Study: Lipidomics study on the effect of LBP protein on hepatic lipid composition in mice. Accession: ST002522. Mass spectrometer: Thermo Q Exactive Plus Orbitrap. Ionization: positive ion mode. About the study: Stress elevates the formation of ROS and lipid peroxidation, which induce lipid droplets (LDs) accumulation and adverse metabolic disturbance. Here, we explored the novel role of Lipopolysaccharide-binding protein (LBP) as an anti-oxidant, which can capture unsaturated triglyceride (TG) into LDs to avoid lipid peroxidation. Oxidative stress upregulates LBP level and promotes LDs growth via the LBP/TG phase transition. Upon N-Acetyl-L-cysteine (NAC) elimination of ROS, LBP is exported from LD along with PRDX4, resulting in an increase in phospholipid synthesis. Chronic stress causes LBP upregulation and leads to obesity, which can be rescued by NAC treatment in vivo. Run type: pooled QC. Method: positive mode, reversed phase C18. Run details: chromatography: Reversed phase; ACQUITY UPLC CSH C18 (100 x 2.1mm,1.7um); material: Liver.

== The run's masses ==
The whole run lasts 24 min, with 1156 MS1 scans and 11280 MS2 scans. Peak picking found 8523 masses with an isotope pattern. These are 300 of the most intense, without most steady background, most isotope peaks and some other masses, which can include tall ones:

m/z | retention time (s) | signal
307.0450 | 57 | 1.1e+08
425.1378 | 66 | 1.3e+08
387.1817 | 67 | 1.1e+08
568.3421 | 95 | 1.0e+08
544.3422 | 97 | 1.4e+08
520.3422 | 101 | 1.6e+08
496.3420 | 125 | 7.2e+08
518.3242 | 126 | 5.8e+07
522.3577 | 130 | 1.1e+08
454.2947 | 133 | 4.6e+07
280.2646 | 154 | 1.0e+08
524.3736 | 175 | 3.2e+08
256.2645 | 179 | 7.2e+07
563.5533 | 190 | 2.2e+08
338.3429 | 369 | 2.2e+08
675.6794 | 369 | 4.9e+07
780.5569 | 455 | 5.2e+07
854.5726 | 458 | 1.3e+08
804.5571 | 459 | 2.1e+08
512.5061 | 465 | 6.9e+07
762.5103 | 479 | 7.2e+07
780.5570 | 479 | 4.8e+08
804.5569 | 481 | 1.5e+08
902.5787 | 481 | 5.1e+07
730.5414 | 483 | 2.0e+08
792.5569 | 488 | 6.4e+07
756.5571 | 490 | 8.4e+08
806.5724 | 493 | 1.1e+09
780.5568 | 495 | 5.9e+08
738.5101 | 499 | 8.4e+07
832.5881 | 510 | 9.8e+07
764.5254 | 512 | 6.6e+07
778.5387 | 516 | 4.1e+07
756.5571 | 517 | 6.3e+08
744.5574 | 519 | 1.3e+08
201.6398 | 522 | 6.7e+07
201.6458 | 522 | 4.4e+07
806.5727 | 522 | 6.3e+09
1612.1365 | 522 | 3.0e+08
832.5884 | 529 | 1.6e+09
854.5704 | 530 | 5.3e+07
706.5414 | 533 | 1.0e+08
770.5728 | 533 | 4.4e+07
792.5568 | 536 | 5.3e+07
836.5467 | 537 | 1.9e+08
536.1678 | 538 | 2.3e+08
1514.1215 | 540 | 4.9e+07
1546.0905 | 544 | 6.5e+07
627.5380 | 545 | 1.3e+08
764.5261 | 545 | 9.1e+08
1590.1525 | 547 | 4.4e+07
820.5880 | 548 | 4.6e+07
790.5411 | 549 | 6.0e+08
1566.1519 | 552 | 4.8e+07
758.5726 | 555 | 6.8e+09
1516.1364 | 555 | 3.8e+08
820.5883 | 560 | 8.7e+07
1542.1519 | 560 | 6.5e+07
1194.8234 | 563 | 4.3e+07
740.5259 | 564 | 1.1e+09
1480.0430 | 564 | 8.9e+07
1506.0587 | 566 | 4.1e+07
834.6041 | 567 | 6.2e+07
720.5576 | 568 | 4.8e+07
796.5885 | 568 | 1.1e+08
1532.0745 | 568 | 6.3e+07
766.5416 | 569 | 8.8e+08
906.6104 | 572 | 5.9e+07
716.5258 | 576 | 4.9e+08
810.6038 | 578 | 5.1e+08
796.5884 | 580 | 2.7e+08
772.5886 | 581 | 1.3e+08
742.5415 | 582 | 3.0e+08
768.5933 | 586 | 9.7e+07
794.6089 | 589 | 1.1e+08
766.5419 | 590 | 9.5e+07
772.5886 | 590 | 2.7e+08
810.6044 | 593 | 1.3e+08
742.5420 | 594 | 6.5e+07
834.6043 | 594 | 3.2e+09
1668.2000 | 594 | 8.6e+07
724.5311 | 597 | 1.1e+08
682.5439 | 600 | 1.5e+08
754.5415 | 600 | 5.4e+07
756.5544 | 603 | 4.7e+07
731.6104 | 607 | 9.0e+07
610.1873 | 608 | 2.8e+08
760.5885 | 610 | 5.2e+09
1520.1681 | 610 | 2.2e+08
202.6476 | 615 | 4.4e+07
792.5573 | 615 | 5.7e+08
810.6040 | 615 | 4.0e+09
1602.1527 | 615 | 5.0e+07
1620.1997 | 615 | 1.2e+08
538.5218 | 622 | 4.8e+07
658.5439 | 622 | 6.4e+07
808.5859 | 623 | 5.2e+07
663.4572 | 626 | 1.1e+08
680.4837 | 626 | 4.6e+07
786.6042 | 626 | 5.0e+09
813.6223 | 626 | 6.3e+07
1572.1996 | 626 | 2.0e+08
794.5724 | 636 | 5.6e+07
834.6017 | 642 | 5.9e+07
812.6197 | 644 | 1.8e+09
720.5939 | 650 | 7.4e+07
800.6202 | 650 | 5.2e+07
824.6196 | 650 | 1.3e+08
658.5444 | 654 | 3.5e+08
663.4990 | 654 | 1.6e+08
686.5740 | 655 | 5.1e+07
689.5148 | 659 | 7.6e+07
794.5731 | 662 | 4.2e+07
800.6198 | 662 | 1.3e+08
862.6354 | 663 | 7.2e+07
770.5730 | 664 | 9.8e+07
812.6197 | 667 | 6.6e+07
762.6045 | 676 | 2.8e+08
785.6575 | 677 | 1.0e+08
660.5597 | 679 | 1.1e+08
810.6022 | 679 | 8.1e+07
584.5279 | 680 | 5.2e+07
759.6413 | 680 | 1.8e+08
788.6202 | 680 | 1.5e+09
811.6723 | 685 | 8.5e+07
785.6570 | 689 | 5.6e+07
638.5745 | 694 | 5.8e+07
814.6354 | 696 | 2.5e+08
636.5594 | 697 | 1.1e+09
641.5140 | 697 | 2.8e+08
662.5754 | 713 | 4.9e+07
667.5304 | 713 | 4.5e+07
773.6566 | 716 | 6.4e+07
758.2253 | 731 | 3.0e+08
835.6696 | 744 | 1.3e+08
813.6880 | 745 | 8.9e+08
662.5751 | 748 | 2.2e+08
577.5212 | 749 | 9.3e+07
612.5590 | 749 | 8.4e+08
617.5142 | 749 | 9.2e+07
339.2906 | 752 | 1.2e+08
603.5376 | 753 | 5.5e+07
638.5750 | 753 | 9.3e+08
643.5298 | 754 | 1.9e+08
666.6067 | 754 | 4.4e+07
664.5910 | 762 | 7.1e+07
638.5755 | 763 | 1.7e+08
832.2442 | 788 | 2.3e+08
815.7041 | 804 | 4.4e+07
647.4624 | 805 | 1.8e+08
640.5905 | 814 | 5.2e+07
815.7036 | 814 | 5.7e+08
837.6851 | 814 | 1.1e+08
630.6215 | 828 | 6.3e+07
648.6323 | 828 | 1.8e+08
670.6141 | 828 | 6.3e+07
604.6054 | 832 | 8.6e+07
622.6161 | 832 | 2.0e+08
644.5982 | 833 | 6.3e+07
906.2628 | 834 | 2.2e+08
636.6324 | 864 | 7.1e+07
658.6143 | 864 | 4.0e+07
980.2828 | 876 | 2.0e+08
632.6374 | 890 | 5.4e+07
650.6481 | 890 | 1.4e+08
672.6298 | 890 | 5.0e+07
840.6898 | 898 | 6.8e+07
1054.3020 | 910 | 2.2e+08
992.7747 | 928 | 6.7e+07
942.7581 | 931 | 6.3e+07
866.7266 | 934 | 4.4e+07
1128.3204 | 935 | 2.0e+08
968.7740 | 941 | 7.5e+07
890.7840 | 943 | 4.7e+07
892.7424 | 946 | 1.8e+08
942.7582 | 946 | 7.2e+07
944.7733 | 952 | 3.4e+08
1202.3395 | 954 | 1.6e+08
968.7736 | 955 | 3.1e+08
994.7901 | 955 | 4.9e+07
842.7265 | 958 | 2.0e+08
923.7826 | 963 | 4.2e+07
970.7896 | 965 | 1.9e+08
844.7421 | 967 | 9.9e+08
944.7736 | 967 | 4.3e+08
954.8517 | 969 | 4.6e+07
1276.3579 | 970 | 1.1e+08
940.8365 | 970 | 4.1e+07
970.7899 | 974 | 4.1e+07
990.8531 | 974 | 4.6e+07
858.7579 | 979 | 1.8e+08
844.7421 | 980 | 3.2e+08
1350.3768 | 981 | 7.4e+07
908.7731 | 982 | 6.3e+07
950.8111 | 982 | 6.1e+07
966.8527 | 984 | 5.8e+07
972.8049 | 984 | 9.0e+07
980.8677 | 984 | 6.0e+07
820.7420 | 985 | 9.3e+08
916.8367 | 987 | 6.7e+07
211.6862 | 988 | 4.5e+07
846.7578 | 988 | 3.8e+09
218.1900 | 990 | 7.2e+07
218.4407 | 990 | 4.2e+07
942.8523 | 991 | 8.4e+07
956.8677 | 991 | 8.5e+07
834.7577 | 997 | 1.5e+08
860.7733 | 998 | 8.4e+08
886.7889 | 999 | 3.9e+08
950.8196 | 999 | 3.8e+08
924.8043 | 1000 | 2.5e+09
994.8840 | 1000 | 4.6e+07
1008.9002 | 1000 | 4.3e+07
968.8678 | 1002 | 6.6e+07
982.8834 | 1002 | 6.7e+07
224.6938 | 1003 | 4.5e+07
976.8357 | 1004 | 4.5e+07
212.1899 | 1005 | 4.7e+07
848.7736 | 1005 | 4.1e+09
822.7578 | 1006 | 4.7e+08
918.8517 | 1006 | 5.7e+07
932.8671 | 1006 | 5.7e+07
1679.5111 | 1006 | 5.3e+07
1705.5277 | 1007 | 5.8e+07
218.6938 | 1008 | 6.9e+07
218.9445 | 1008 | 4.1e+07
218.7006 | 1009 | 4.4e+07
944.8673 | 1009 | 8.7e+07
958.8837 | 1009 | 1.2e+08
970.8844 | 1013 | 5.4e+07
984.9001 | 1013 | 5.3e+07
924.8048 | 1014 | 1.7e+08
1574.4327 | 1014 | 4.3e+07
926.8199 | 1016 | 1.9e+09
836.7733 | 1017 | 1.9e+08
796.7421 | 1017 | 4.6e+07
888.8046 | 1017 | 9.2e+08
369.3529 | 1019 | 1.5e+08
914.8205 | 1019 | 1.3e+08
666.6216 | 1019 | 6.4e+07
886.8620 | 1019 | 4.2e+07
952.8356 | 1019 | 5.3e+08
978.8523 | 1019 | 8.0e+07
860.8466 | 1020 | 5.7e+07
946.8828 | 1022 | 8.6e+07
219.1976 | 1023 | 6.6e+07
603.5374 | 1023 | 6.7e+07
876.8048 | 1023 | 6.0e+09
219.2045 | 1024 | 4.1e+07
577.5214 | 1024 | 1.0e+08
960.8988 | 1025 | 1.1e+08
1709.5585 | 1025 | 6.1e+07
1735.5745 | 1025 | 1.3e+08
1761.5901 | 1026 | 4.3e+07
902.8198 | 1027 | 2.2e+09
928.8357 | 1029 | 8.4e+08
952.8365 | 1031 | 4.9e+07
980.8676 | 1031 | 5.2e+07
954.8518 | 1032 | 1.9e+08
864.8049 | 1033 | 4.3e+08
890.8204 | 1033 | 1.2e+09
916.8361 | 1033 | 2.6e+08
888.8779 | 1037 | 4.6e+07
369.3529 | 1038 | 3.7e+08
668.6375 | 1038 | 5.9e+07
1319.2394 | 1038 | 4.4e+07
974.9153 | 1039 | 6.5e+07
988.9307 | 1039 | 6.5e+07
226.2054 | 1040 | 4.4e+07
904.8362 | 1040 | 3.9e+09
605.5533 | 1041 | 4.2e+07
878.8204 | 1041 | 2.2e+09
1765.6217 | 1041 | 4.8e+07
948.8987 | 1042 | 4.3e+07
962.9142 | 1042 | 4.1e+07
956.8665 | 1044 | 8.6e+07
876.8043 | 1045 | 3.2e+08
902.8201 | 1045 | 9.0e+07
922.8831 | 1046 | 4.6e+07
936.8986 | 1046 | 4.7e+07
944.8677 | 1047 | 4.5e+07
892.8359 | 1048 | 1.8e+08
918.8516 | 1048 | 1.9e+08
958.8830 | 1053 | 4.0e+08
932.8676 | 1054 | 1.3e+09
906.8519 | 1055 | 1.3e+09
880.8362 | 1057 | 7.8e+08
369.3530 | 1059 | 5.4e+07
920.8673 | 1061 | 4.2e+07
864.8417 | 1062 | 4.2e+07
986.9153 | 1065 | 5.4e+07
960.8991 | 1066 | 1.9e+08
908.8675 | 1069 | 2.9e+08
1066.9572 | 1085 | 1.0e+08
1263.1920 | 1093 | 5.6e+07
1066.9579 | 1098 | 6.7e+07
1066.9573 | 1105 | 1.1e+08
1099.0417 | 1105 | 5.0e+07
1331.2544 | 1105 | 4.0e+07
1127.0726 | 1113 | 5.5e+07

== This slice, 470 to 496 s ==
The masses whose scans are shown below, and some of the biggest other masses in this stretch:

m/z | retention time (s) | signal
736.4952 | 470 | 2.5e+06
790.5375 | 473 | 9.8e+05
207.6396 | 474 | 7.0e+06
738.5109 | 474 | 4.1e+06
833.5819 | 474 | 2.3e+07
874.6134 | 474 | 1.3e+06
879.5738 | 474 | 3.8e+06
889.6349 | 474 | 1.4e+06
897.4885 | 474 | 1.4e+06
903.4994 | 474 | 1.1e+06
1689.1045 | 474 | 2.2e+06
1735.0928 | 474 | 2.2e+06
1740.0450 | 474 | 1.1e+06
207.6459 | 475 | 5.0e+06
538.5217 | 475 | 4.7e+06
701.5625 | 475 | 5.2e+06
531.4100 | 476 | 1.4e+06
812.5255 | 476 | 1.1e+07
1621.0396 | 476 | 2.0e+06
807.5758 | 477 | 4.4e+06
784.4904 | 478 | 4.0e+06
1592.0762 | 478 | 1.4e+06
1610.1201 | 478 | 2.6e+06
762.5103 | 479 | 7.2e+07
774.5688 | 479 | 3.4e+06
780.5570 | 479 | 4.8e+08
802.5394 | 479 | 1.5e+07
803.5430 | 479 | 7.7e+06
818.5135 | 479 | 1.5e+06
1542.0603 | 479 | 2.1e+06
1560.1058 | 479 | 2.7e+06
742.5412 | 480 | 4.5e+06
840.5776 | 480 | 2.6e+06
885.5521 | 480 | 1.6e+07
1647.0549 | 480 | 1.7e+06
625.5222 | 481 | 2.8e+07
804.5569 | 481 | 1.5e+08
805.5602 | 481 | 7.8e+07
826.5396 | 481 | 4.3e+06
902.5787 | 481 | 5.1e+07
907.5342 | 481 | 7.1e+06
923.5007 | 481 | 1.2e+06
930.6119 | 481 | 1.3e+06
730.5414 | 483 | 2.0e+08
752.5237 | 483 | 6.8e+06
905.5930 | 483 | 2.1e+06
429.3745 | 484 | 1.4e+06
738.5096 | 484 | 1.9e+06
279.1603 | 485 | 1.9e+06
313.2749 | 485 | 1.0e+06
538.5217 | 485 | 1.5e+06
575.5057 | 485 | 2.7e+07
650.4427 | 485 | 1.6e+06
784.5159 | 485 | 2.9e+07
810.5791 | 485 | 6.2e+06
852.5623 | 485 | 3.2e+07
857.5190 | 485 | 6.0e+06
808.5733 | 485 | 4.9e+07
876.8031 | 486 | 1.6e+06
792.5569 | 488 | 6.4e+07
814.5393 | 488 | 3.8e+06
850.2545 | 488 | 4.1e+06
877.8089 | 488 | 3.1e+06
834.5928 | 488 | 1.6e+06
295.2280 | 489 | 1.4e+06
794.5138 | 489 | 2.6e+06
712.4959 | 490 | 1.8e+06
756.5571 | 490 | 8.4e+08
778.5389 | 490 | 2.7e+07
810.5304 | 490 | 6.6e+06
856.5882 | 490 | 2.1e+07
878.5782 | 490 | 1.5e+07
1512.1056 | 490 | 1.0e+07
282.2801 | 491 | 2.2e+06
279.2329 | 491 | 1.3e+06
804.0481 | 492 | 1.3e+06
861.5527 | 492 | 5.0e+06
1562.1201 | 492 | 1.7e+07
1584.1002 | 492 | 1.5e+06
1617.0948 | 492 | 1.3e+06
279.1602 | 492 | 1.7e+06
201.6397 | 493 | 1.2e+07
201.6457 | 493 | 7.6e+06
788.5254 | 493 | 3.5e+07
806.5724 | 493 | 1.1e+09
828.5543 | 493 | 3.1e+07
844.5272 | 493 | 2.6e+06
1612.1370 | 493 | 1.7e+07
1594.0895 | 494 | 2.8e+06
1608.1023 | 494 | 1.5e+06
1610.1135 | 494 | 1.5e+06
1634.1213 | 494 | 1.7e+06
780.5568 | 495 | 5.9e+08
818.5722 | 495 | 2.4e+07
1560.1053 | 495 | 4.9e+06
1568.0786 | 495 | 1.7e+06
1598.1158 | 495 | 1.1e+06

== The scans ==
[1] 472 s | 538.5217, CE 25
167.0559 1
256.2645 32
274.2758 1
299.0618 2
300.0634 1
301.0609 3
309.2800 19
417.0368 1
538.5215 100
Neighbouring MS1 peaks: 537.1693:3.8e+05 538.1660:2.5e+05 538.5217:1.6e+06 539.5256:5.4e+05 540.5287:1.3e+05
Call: Ion formula C34H68NO3+; adduct and structure open.

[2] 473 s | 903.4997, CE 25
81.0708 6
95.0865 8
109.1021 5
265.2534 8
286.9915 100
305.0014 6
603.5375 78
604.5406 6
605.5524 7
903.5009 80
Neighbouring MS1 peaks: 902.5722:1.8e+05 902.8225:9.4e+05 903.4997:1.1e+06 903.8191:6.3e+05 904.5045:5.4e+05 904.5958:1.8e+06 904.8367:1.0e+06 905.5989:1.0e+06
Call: Fragments with one fitting formula: 109.1021 C8H13+, 95.0865 C7H11+, 81.0708 C6H9+. Formula: undetermined. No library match.

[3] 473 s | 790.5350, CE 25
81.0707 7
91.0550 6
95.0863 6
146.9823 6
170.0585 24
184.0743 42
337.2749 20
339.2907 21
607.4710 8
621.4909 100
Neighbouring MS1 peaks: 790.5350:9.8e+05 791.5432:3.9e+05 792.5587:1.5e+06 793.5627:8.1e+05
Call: Tentative composition C45H75NO8P+. The selected precursor is its M+2 isotope peak.

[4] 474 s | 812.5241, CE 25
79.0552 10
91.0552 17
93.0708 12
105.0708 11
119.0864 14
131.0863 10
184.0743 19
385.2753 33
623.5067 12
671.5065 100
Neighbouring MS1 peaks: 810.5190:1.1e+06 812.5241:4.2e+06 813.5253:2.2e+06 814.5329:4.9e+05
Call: Ion formula C47H75NO8P+; adduct and structure open. Confidence 1.00. Likely class: Glycerophospholipids.
Peak formulas, by exact mass: 79.0552: C6H7+ | 91.0552: C7H7+ | 93.0708: C7H9+ | 105.0708: C8H9+ | 119.0864: C9H11+ | 131.0863: C10H11+ | 184.0743: C5H15NO4P+

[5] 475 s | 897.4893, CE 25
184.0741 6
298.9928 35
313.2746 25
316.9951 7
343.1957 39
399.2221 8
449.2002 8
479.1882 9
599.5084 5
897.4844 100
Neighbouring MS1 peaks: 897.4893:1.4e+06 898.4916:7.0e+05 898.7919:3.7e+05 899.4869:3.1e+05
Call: Formula: undetermined. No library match.

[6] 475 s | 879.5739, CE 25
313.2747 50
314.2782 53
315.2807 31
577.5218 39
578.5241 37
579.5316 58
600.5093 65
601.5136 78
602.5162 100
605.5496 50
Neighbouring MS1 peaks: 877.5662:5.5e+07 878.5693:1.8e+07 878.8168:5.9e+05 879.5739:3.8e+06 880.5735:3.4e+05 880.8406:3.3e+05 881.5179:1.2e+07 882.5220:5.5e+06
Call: Formula: undetermined. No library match.

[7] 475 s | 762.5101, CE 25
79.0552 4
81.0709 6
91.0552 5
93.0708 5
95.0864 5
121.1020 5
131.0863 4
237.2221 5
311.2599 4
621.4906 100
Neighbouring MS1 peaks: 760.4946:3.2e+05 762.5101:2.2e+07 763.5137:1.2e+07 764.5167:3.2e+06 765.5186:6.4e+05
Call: Level 3: PE 38:7 | C43H72NO8P | [M+H]+.
Peak formulas, by exact mass: 81.0709: C6H9+ | 91.0552: C7H7+ | 93.0708: C7H9+ | 95.0864: C7H11+ | 131.0863: C10H11+ | 311.2599: C19H35O3+

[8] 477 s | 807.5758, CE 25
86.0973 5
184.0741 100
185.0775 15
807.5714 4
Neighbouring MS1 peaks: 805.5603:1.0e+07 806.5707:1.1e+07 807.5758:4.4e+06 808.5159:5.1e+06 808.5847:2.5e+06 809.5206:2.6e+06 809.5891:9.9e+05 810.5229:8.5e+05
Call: Likely the lipid PC 38:6 (C46H80NO8P, [M+H]+). The selected precursor is its M+1 isotope peak. Confidence 0.88.

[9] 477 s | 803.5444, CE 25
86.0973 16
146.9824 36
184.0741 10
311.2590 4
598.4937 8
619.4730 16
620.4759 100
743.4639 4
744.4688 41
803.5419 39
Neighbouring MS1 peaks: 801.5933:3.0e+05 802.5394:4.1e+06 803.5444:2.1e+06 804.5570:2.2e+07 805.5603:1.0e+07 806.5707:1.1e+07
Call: Likely the lipid PC 36:5 (C44H78NO8P, [M+Na]+). The selected precursor is its M+1 isotope peak. Confidence 0.89.

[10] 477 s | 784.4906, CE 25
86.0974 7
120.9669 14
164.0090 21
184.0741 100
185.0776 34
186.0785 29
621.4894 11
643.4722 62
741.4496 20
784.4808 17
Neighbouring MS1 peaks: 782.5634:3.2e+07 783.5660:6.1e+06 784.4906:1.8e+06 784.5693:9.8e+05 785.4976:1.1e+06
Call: Elutes with scan 7, and the two masses fit one molecule, C43H72NO8P, as [M+H]+ there and [M+Na]+ here. The ion is then C43H72NNaO8P+.
Peak formulas, by exact mass: 86.0974: C5H12N+ | 164.0090: C2H8NNaO4P+ | 741.4496: C41H67NaO8P+ loss of C2H5N

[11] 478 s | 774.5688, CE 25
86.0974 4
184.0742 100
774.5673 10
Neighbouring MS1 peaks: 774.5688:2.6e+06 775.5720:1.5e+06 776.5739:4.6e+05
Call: Likely the lipid PC 34:2;O (C42H80NO9P, [M+H]+). Confidence 0.86.
Peak formulas, by exact mass: 86.0974: C5H12N+ | 184.0742: C5H15NO4P+ | 774.5673: C42H81NO9P+ (precursor)

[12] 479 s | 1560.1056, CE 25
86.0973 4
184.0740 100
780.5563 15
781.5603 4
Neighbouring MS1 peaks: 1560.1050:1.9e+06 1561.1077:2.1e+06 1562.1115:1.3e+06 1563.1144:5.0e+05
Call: Likely the lipid PC 36:5 (C44H78NO8P, [2M+H]+). This ion alone may not settle the call. Confidence 0.89.
Peak formulas, by exact mass: 86.0973: C5H12N+ | 184.0740: C5H15NO4P+

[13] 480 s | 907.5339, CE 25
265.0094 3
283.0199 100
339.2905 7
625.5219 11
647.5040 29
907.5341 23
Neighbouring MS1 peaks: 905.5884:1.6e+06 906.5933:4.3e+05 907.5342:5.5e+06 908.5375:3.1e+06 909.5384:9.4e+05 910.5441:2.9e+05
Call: Ion formula C47H81NaO13P+; adduct and structure open.

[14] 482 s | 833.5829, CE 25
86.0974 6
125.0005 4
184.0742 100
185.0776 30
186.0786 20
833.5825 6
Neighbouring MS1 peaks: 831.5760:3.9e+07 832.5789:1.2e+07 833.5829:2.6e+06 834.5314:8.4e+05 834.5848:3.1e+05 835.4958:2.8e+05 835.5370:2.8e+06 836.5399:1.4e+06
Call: Tentative composition C47H82N2O8P+.
Peak formulas, by exact mass: 86.0974: C5H12N+ | 184.0742: C5H15NO4P+ | 833.5825: C47H82N2O8P+ (precursor)

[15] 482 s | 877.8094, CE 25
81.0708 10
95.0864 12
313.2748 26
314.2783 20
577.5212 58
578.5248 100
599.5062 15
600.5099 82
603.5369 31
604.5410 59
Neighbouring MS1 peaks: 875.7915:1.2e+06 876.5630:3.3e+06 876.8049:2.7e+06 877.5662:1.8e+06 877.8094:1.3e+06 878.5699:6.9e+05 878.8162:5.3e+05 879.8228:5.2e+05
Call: Ion formula C55H106NO6+; adduct and structure open. The selected precursor is its M+1 isotope peak. The spectrum may be mixed.

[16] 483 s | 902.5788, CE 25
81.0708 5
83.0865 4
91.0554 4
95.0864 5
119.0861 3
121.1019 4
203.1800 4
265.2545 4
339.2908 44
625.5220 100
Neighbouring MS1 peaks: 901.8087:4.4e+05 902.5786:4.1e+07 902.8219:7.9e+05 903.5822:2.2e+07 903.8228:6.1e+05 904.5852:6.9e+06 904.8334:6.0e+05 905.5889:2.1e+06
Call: Elutes with scan 13, and together they fit one molecule, C47H81O13P, as [M+Na]+ there and [M+NH4]+ here. Lipid: PI 38:5 (C47H81O13P, [M+NH4]+). Only the total of carbons and double bonds is known.
Peak formulas, by exact mass: 81.0708: C6H9+ | 95.0864: C7H11+ | 265.2545: C18H33O+ | 339.2908: C21H39O3+

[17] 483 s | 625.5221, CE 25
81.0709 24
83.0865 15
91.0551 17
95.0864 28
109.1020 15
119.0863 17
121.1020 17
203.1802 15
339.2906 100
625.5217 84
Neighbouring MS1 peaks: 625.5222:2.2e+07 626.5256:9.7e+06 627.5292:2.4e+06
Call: Elutes with scan 16, which has this ion among its fragments, so it may be a piece broken off in the ion source. From this scan alone: Ion formula C41H69O4+; adduct and structure open. Confidence 0.98. Likely class: Glycerolipids.
Peak formulas, by exact mass: 81.0709: C6H9+ | 83.0865: C6H11+ | 91.0551: C7H7+ | 95.0864: C7H11+ | 109.1020: C8H13+ | 119.0863: C9H11+ | 203.1802: C15H23+ | 625.5217: C41H69O4+ (precursor)

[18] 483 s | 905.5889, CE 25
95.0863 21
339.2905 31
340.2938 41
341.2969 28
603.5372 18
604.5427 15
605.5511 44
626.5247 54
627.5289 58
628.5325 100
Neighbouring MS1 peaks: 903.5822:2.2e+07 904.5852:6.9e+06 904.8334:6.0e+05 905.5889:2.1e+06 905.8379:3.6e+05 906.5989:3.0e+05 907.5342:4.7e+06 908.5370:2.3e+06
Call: Tentative composition C53H82N2O8P+. This ion alone may not settle the call.

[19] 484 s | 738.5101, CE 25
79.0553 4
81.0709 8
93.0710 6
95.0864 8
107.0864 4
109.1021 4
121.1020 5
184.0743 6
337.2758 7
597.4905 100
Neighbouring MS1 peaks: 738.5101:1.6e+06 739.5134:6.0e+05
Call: Ion formula C41H73NO8P+; adduct and structure open.

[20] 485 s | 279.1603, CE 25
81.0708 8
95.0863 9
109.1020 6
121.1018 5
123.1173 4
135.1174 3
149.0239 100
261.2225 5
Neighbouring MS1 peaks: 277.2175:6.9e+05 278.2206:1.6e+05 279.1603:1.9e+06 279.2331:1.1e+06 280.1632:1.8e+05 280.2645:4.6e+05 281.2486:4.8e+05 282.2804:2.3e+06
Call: Ion C16H23O4+, likely [M+H]+ of C16H22O4; structure open. Confidence 0.95. Likely class: Benzene and substituted derivatives.
Peak formulas, by exact mass: 81.0708: C6H9+ | 95.0863: C7H11+ | 109.1020: C8H13+ | 149.0239: C8H5O3+

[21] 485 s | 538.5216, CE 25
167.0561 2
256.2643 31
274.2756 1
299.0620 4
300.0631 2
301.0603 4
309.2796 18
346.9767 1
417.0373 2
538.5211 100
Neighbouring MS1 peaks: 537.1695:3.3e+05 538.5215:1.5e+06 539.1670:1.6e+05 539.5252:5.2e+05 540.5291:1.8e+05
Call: Tentative composition C34H68NO3+. This scan alone may not settle the call.

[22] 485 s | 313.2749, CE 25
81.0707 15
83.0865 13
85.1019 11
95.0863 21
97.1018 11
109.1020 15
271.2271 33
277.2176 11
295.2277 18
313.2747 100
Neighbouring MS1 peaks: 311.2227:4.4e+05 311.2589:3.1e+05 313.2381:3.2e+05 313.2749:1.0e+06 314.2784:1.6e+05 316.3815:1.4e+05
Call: Ion formula C19H37O3+; adduct and structure open. Confidence 0.99.
Peak formulas, by exact mass: 81.0707: C6H9+ | 83.0865: C6H11+ | 85.1019: C6H13+ | 95.0863: C7H11+ | 97.1018: C7H13+ | 109.1020: C8H13+ | 313.2747: C19H37O3+ (precursor)

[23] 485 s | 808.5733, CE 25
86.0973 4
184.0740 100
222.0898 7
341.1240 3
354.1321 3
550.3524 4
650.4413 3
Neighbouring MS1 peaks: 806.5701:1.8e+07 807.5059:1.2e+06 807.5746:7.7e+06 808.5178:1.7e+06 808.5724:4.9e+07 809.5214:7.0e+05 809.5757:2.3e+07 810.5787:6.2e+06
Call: Ion C42H83NO11P+, likely [M+H]+ of C42H82NO11P; structure open. Confidence 0.86. Likely class: Glycerophospholipids.
Peak formulas, by exact mass: 86.0973: C5H12N+ | 184.0740: C5H15NO4P+

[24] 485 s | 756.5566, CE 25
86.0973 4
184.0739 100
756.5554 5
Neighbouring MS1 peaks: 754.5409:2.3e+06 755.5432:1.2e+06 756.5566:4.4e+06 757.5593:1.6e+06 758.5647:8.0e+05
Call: Ion C42H79NO8P+, likely [M+H]+ of C42H78NO8P; structure open. Confidence 0.93.
Peak formulas, by exact mass: 86.0973: C5H12N+ | 184.0739: C5H15NO4P+ | 756.5554: C42H79NO8P+ (precursor)

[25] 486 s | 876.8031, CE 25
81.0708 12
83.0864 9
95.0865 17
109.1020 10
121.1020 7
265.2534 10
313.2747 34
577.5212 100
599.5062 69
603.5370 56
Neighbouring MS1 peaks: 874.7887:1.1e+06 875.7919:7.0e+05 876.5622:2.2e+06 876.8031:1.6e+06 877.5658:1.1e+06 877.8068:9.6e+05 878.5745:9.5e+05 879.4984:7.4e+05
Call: Ion formula C55H106NO6+; adduct and structure open. The spectrum may be mixed.

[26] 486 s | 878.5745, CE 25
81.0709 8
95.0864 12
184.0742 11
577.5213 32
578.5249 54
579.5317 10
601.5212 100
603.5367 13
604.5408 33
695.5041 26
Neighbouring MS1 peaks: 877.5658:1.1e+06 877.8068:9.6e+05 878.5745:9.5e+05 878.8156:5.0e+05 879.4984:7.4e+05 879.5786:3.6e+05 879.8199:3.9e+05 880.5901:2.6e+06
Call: Tentative composition C45H85NO13P+.

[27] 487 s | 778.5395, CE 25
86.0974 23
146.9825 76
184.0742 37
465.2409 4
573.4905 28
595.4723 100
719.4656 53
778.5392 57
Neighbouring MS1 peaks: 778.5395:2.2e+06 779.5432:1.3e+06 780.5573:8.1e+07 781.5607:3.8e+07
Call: Elutes with scan 24, and together they fit one molecule, C42H78NO8P, as [M+H]+ there and [M+Na]+ here. That would make the ion C42H78NNaO8P+.
Peak formulas, by exact mass: 86.0974: C5H12N+ | 146.9825: C2H5NaO4P+ | 465.2409: C23H39NaO6P+ | 719.4656: C39H69NaO8P+ loss of C3H9N | 778.5392: C42H78NNaO8P+ (precursor)

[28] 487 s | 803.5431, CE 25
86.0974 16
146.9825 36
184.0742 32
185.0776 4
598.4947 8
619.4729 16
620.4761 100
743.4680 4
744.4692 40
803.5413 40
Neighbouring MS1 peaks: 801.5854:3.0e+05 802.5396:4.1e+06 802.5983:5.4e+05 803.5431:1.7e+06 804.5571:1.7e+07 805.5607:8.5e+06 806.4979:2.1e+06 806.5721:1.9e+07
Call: Lipid PC 36:5 (C44H78NO8P, [M+Na]+); chains and positions are not fixed. The selected precursor is its M+1 isotope peak. Confidence 0.92.

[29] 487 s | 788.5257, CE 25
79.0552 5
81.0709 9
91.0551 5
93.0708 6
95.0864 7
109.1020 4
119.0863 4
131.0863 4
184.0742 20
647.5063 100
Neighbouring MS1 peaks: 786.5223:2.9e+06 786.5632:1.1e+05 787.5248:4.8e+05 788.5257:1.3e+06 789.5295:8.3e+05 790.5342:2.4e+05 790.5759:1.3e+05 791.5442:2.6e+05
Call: Ion formula C45H75NO8P+; adduct and structure open.

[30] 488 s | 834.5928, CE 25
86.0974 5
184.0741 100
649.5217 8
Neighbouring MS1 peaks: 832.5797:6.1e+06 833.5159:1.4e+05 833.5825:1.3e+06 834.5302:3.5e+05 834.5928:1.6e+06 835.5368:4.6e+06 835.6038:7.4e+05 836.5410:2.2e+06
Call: Tentatively the lipid PC 36:2;O3 (C44H84NO11P, [M+H]+). Confidence 0.51.
Peak formulas, by exact mass: 86.0974: C5H12N+ | 184.0741: C5H15NO4P+

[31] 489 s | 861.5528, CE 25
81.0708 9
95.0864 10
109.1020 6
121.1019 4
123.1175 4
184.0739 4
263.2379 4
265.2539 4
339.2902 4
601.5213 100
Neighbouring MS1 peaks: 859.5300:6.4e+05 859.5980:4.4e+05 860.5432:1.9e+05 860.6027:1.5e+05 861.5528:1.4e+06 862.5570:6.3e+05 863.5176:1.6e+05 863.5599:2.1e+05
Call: Ion formula C45H82O13P+; adduct and structure open.

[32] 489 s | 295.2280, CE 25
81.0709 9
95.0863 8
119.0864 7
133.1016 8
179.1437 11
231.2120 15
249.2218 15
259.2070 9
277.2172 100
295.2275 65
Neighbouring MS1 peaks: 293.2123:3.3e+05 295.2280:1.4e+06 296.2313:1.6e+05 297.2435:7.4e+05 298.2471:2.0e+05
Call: Ion C18H31O3+, likely [M+H]+ of C18H30O3; structure open.

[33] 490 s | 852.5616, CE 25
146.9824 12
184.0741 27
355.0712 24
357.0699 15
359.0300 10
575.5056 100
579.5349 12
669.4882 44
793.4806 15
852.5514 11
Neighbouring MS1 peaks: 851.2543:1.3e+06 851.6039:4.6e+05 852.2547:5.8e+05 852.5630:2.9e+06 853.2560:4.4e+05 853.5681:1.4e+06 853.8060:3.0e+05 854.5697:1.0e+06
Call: Tentative composition C43H83NO13P+. This ion alone may not settle the call.

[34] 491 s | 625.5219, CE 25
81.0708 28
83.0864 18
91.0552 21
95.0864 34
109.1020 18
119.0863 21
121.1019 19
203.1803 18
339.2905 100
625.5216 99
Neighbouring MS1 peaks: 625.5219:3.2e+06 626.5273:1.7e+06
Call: Appears at about the same time as scan 16, whose fragments include this mass, so it may be a piece broken off in the ion source. Without that clue: Ion formula C41H69O4+; adduct and structure open. Confidence 0.98. Likely class: Glycerolipids.
Peak formulas, by exact mass: 81.0708: C6H9+ | 83.0864: C6H11+ | 91.0552: C7H7+ | 95.0864: C7H11+ | 109.1020: C8H13+ | 119.0863: C9H11+ | 203.1803: C15H23+ | 625.5216: C41H69O4+ (precursor)

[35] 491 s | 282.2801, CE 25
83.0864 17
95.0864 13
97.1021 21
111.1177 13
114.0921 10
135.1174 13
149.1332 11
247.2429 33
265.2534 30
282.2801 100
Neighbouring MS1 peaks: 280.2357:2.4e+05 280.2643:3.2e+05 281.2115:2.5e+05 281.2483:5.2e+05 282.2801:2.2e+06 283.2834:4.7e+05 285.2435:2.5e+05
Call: Ion formula C18H36NO+; adduct and structure open. Confidence 0.99. Likely class: Fatty Acyls.
Peak formulas, by exact mass: 83.0864: C6H11+ | 95.0864: C7H11+ | 97.1021: C7H13+ | 111.1177: C8H15+ | 114.0921: C6H12NO+ | 135.1174: C10H15+ | 149.1332: C11H17+ | 282.2801: C18H36NO+ (precursor)

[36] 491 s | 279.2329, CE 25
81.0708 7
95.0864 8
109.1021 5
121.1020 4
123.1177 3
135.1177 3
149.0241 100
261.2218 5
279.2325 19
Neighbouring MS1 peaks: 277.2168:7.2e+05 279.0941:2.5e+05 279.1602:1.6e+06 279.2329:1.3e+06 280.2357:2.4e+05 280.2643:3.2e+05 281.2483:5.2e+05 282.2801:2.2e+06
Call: Ion formula C18H31O2+; adduct and structure open. Some main peaks are unassigned, so the spectrum may be mixed. The spectrum may be mixed.

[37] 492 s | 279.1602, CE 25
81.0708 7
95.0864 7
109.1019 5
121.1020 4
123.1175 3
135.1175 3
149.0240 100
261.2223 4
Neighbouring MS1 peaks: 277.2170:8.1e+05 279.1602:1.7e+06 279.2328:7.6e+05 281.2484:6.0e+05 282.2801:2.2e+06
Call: Ion C16H23O4+, likely [M+H]+ of C16H22O4; structure open. Confidence 0.96.
Peak formulas, by exact mass: 81.0708: C6H9+ | 95.0864: C7H11+ | 109.1019: C8H13+ | 149.0240: C8H5O3+

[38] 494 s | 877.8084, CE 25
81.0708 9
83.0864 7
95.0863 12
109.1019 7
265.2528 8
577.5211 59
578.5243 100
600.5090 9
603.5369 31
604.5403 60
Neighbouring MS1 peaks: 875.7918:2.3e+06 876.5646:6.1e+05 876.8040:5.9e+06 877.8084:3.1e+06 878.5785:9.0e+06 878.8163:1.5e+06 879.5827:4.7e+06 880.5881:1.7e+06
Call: Ion formula C55H106NO6+; adduct and structure open. The selected precursor is its M+1 isotope peak.

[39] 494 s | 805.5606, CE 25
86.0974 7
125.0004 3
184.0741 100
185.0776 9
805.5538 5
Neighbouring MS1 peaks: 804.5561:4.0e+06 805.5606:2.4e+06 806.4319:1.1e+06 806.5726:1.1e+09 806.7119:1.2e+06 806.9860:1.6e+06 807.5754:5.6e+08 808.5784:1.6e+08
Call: Likely the lipid PC 38:7 (C46H78NO8P, [M+H]+). The selected precursor is its M+1 isotope peak. Confidence 0.88.

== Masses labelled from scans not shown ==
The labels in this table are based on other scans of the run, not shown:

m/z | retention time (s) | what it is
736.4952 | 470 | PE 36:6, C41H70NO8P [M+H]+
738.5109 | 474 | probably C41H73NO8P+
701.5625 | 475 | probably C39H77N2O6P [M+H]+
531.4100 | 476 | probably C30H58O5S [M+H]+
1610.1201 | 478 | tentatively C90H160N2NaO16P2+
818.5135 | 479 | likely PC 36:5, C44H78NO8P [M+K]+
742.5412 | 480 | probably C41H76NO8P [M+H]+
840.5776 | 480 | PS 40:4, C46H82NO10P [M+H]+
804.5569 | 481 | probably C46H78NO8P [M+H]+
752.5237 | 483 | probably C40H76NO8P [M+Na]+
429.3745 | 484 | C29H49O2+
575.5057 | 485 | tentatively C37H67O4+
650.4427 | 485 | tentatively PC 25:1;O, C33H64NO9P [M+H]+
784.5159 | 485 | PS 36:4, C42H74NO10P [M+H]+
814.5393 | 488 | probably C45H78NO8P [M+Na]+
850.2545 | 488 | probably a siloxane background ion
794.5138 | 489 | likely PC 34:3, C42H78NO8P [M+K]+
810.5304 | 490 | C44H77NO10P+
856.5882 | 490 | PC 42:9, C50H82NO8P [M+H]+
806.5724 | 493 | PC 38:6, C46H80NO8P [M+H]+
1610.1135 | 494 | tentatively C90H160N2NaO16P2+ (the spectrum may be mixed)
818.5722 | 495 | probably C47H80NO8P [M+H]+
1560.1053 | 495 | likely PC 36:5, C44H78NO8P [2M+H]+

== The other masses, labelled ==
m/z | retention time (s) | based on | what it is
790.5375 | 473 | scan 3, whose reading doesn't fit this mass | unassigned
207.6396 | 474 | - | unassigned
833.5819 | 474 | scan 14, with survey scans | probably an isotope peak of 830.5728, and not the ion that its scan alone suggests
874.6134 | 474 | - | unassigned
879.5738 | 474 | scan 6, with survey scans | probably an isotope peak of 876.5629
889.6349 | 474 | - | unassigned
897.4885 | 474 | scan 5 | unassigned
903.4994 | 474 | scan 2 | unassigned
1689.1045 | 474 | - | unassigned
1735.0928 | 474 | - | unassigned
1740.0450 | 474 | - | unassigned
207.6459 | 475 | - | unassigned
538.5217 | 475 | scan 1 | probably C34H68NO3+
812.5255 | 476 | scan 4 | C47H75NO8P+
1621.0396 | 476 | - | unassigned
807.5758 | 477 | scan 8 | perhaps an isotope peak of C46H81NO8P+
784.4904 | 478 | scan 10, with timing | probably [M+Na]+ of the molecule that gives 762.5103 (PE 38:7)
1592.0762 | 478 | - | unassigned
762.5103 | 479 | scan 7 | PE 38:7, C43H72NO8P [M+H]+
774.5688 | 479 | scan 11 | likely PC 34:2;O, C42H80NO9P [M+H]+
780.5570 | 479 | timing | probably [M+H]+ of the molecule that gives 818.5135 (likely PC 36:5)
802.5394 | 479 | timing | probably [M+Na]+ of the molecule that gives 818.5135 (likely PC 36:5)
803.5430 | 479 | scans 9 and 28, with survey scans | probably an isotope peak of 802.5394
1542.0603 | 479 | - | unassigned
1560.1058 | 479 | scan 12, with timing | probably [2M+H]+ of the molecule that gives 818.5135 (likely PC 36:5)
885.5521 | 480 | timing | probably [M+H]+ of the molecule that gives 902.5787 (PI 38:5)
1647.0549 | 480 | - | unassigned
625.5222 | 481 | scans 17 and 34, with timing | C41H69O4+, probably an in-source fragment of the molecule that gives 902.5787 (PI 38:5)
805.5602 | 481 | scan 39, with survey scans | probably an isotope peak of 804.5569
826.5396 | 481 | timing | probably [M+Na]+ of the molecule that gives 804.5569 (C46H78NO8P)
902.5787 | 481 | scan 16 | PI 38:5, C47H81O13P [M+NH4]+
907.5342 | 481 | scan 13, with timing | probably [M+Na]+ of the molecule that gives 902.5787 (PI 38:5)
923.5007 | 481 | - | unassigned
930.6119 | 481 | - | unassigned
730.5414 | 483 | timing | probably [M+H]+ of the molecule that gives 752.5237 (C40H76NO8P)
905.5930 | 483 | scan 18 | tentatively C53H82N2O8P+
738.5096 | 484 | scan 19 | probably C41H73NO8P+
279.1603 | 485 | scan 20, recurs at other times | probably C16H22O4 [M+H]+ (perhaps background, or a peak's tail)
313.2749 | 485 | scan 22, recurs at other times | C19H37O3+ (perhaps background, or a peak's tail)
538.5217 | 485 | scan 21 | tentatively C34H68NO3+
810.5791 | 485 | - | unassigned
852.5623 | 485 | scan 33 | tentatively C43H83NO13P+
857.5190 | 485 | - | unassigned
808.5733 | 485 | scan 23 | probably C42H82NO11P [M+H]+
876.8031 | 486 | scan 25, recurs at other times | probably C55H106NO6+ (the spectrum may be mixed) (perhaps background, or a peak's tail)
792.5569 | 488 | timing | probably [M+H]+ of the molecule that gives 814.5393 (C45H78NO8P)
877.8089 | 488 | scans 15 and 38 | perhaps an isotope peak of C55H106NO6+
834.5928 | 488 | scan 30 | tentatively PC 36:2;O3, C44H84NO11P [M+H]+
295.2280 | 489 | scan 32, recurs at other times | probably C18H30O3 [M+H]+ (perhaps background, or a peak's tail)
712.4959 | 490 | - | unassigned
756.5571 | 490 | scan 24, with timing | probably [M+H]+ of the molecule that gives 794.5138 (likely PC 34:3)
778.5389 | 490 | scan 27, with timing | probably [M+Na]+ of the molecule that gives 794.5138 (likely PC 34:3)
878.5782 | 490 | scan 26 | tentatively C45H85NO13P+
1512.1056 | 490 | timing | probably [2M+H]+ of the molecule that gives 794.5138 (likely PC 34:3)
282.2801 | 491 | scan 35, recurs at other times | C18H36NO+ (perhaps background, or a peak's tail)
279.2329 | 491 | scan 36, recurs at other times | probably C18H31O2+ (the spectrum may be mixed) (perhaps background, or a peak's tail)
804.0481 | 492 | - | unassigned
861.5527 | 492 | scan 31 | probably C45H82O13P+
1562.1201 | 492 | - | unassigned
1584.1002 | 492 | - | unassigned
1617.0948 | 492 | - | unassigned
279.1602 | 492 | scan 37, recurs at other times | probably C16H22O4 [M+H]+ (perhaps background, or a peak's tail)
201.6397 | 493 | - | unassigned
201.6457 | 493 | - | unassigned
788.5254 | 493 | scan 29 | probably C45H75NO8P+
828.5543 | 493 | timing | probably [M+Na]+ of the molecule that gives 806.5724 (PC 38:6)
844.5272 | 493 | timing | probably [M+K]+ of the molecule that gives 806.5724 (PC 38:6)
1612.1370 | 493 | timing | probably [2M+H]+ of the molecule that gives 806.5724 (PC 38:6)
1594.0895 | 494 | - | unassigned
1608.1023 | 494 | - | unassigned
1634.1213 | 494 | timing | probably [2M+Na]+ of the molecule that gives 806.5724 (PC 38:6)
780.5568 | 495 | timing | probably [M+H]+ of the molecule that gives 1560.1053 (likely PC 36:5)
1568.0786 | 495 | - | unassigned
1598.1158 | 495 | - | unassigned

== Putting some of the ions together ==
- At 479 s, 2 masses probably come from one molecule, PE 38:7 (C43H72NO8P): 762.5103 [M+H]+ and 784.4904 [M+Na]+.
- At 479 s, 4 masses probably come from one molecule, likely PC 36:5 (C44H78NO8P): 818.5135 [M+K]+, 780.5570 [M+H]+, 802.5394 [M+Na]+ and 1560.1058 [2M+H]+.
- At 481 s, 4 masses probably come from one molecule, PI 38:5 (C47H81O13P): 902.5787 [M+NH4]+, 885.5521 [M+H]+, 907.5342 [M+Na]+ and 625.5222 fragment.
- At 481 s, 2 masses probably come from one molecule, C46H78NO8P: 804.5569 [M+H]+ and 826.5396 [M+Na]+.
- At 483 s, 2 masses probably come from one molecule, C40H76NO8P: 752.5237 [M+Na]+ and 730.5414 [M+H]+.
- At 488 s, 2 masses probably come from one molecule, C45H78NO8P: 814.5393 [M+Na]+ and 792.5569 [M+H]+.
- At 489 s, 4 masses probably come from one molecule, likely PC 34:3 (C42H78NO8P): 794.5138 [M+K]+, 756.5571 [M+H]+, 778.5389 [M+Na]+ and 1512.1056 [2M+H]+.
- At 493 s, 5 masses probably come from one molecule, PC 38:6 (C46H80NO8P): 806.5724 [M+H]+, 828.5543 [M+Na]+, 844.5272 [M+K]+, 1612.1370 [2M+H]+ and 1634.1213 [2M+Na]+.
- At 495 s, 2 masses probably come from one molecule, likely PC 36:5 (C44H78NO8P): 1560.1053 [2M+H]+ and 780.5568 [M+H]+.